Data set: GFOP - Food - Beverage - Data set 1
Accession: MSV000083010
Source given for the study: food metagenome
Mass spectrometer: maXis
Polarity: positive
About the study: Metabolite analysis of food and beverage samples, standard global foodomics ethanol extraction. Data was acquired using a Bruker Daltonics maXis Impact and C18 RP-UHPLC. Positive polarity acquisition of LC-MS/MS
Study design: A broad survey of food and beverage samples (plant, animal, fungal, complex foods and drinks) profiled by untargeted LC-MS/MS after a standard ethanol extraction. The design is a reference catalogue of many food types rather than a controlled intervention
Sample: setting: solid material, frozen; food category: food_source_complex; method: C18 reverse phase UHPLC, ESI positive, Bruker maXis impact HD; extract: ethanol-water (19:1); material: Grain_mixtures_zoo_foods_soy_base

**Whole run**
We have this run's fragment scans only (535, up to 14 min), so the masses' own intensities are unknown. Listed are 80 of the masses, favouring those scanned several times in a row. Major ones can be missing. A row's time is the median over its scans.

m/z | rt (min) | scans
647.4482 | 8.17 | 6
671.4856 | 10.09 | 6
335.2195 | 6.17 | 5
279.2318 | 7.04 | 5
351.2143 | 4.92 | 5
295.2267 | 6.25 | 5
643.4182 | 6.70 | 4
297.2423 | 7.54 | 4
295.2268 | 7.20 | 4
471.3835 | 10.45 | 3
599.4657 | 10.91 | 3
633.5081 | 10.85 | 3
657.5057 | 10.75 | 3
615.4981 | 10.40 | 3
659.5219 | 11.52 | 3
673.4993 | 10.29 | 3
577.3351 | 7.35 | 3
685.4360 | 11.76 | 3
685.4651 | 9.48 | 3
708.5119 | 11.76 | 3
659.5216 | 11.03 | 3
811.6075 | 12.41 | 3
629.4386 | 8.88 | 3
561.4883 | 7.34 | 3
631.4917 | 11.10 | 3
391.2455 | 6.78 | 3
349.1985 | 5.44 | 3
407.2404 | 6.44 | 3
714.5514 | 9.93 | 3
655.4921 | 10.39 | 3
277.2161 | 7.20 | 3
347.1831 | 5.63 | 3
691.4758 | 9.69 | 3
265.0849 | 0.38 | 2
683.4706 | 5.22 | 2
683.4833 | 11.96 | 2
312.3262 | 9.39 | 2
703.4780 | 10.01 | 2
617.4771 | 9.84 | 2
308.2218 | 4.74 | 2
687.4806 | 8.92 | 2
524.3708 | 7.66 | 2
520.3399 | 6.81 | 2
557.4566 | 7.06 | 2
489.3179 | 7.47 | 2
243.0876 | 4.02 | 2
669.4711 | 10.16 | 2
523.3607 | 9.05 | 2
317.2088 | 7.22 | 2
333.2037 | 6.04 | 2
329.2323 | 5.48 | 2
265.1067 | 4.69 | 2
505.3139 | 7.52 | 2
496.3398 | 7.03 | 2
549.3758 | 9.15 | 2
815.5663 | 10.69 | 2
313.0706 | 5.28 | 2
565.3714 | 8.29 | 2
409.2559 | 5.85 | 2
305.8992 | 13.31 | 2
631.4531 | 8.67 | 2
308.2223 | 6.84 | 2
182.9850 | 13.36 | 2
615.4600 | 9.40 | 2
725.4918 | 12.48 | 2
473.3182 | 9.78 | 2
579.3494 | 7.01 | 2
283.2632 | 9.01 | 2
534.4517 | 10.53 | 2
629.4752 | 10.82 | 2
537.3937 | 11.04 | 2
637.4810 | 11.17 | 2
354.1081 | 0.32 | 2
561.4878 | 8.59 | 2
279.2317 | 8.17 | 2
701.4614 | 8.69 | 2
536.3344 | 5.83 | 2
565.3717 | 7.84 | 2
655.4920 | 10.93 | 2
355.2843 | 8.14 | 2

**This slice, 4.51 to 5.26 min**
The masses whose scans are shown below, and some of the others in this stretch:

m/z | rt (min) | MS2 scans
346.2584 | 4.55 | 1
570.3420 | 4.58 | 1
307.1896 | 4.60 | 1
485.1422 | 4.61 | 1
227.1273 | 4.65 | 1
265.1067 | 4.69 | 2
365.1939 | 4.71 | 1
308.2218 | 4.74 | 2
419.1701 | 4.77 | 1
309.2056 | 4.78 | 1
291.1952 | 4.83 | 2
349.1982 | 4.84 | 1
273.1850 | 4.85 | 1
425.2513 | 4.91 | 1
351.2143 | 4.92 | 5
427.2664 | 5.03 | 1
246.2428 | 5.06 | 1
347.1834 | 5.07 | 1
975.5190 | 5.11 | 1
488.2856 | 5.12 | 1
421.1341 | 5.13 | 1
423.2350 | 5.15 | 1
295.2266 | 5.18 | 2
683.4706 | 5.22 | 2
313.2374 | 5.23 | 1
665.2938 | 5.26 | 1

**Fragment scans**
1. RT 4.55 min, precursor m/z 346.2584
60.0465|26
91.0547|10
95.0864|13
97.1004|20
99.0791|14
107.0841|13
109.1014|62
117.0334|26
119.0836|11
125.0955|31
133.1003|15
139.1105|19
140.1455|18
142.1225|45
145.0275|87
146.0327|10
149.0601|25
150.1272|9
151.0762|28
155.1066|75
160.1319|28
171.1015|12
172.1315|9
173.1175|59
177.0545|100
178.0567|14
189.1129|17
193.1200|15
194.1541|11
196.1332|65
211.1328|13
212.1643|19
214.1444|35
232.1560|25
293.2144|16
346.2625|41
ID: Ion C18H36NO5+, likely [M+H]+ of C18H35NO5; structure open.

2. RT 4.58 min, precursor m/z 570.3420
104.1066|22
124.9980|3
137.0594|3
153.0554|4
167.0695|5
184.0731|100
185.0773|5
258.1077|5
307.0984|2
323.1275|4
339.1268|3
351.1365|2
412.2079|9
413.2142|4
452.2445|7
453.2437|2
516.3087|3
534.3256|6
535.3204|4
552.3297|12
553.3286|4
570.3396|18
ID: Mass differences fit H2O to 552.3297. A weak lead: LPC 18:1;O3, C26H52NO10P, [M+H]+. (p = 0.89)

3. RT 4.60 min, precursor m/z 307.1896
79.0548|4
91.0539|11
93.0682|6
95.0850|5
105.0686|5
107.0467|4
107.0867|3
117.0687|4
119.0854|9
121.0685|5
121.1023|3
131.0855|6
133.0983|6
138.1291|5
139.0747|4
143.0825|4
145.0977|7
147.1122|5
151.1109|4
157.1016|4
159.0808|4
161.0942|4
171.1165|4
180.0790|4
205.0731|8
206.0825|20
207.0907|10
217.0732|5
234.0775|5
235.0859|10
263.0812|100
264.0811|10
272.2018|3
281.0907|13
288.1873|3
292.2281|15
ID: Low-mass fragments fit 131.0855 C10H11+, 119.0854 C9H11+, 91.0539 C7H7+.

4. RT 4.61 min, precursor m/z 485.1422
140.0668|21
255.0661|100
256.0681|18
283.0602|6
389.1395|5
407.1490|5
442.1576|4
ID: Best ion formula, uncertain: C25H25O10+. This scan alone may not settle the call.

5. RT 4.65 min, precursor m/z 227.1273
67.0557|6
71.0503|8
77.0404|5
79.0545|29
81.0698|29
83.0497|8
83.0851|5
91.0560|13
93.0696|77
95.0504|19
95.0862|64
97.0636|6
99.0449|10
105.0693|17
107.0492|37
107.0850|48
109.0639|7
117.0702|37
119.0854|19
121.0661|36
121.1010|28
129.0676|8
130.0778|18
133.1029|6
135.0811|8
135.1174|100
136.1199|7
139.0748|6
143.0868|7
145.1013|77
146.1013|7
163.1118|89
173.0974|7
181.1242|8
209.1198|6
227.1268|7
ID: Mass differences fit CH2O2 + H2O to 163.1118, C5H8O4 to 95.0862, C6H10O4 to 81.0698. Ion C12H19O4+, likely [M+H]+ of C12H18O4; structure open. (p = 0.90)

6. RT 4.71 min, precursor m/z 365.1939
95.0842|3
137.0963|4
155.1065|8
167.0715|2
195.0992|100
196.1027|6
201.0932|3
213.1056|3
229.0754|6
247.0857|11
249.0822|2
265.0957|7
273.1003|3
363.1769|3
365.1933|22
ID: Best ion formula, uncertain: C18H30NaO6+. This scan alone may not settle the call. (p = 0.67)

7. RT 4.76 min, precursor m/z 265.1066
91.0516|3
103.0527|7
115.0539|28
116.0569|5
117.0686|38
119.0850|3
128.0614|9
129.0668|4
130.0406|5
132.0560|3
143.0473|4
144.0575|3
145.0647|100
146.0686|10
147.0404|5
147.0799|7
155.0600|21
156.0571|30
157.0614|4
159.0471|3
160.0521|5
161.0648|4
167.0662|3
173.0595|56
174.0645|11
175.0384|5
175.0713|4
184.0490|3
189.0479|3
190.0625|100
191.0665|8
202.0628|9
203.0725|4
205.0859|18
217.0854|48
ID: The ion is C14H17O5+. (p = 0.97).
Ranked candidates: COC(=O)C=CC=Cc1cc(OC)c(O)c(OC)c1 as [M+H]+ 6% | COc1cc(C2OCC3C(O)OCC23)cc(OC)c1O as [M+H-H2O]+ 5% | something else 89%

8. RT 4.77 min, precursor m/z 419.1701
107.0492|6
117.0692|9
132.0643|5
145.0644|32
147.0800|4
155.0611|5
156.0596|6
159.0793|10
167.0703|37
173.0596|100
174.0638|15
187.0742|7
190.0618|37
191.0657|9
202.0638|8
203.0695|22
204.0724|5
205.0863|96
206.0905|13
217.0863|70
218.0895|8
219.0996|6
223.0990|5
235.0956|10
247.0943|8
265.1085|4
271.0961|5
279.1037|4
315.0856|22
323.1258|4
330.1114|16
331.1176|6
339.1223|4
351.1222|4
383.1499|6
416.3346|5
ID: Peaks explained: 217.0863 C13H13O3+, 205.0863 C12H13O3+, 173.0596 C11H9O2+. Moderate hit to syringaresinol, COc1cc(C2OCC3C(c4cc(OC)c(O)c(OC)c4)OCC23)cc(OC)c1O; C22H26O8 as [M+H]+. The formula is firmer than the structure. Class: Lignans, neolignans and related compounds / Furanoid lignans.

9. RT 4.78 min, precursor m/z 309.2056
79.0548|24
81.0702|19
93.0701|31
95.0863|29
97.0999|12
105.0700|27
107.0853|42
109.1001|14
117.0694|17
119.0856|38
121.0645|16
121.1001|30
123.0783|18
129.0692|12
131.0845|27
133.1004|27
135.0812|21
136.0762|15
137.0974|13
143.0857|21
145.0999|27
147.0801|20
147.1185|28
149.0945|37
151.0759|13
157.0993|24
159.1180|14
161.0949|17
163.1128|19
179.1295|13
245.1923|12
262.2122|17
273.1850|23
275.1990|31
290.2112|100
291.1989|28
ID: Mass differences fit 2 H2O to 273.1850. Peaks explained: 119.0856 C9H11+, 107.0853 C8H11+. The ion is C18H29O4+.

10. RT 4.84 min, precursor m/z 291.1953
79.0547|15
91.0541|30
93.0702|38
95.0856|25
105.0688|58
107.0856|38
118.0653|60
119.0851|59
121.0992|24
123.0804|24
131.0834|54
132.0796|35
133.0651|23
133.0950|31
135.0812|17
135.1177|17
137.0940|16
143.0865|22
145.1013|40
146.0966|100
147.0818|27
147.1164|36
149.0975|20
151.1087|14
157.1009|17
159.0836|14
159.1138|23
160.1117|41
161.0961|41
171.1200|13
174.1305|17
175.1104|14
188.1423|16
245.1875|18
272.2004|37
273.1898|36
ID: Peaks explained: 161.0961 C11H13O+, 145.1013 C11H13+, 119.0851 C9H11+, 105.0688 C8H9+. Best ion formula, uncertain: C18H27O3+.

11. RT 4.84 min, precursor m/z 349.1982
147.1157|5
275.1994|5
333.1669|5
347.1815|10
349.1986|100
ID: Assigned ions: 333.1669 C17H26NaO5+, 275.1994 C18H27O2+. Best ion formula, uncertain: C18H30NaO5+.

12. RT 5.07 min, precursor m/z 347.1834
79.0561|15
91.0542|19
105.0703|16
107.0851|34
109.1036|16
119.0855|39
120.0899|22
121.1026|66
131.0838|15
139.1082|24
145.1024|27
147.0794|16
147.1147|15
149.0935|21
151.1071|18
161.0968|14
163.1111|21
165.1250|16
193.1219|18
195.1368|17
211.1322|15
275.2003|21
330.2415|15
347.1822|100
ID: Low-mass fragments fit 151.1071 C5H15N2O3+, 119.0855 C9H11+, 107.0851 C8H11+, 105.0703 C8H9+, 91.0542 C7H7+.

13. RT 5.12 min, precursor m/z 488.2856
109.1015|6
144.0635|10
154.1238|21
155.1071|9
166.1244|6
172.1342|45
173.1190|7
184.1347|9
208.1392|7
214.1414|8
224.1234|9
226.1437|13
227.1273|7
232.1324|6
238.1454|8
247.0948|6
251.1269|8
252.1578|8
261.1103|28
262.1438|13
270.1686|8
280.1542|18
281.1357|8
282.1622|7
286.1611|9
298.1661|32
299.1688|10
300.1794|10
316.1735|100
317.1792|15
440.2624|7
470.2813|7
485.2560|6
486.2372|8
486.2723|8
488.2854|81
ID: Low-mass fragments fit 155.1071 C9H15O2+, 109.1015 C8H13+.

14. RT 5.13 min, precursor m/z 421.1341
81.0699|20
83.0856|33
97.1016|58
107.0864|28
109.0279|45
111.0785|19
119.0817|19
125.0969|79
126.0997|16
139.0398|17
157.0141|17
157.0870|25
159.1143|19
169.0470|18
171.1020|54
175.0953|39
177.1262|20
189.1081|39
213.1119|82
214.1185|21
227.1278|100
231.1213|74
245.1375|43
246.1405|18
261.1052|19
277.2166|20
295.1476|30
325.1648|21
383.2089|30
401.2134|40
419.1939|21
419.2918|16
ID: Best ion formula, uncertain: C17H25O12+. (p = 0.54).
Ranked candidates for C17H24O12 [M+H]+: CC(=O)OCC1OC(OCCC(=O)O)C(OC(C)=O)C(OC(C)=O)C1OC(C)=O 7% | COC(=O)COC1OC(COC(C)=O)C(OC(C)=O)C(OC(C)=O)C1OC(C)=O 5% | something else 88%

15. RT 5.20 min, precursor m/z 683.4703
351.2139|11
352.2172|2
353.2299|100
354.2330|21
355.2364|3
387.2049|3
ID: Fragment formulas: 353.2299 C18H34NaO5+, 351.2139 C18H32NaO5+. Best ion formula, uncertain: C36H68NaO10+. (p = 0.52)

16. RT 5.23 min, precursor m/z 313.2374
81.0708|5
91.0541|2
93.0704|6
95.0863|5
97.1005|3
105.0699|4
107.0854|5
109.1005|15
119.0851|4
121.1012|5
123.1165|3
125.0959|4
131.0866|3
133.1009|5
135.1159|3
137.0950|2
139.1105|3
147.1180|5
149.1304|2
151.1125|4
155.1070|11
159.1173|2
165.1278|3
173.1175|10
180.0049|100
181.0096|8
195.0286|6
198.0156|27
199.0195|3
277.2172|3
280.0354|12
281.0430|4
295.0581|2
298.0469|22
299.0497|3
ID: The ion is C18H33O4+. This scan alone may not settle the call. Much of the strong signal is not assigned to this ion.

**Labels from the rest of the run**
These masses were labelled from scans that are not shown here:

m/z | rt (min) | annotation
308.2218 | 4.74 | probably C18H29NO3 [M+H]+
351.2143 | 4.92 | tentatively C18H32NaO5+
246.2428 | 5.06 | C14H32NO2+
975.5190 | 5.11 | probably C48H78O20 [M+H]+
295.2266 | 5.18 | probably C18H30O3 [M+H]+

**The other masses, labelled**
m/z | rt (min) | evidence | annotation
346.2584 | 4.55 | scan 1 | probably C18H35NO5 [M+H]+
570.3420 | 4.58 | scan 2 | tentatively LPC 18:1;O3, C26H52NO10P [M+H]+
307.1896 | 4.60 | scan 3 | unassigned
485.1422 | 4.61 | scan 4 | tentatively C25H25O10+
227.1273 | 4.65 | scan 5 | probably C12H18O4 [M+H]+
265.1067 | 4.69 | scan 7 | C14H17O5+
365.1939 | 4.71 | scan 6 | tentatively C18H30NaO6+
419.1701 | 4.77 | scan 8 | tentatively syringaresinol or an isomer, C22H26O8 [M+H]+
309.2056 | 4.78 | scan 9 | probably C18H29O4+
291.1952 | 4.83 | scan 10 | tentatively C18H27O3+
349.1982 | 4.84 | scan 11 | tentatively C18H30NaO5+
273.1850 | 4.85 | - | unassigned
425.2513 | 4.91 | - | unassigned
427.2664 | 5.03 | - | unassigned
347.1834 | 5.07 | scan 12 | unassigned
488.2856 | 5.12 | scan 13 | unassigned
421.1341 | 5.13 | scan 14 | tentatively C17H25O12+
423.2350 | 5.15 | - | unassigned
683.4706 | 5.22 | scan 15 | tentatively C36H68NaO10+
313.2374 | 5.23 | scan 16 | probably C18H33O4+ (the spectrum may be mixed)
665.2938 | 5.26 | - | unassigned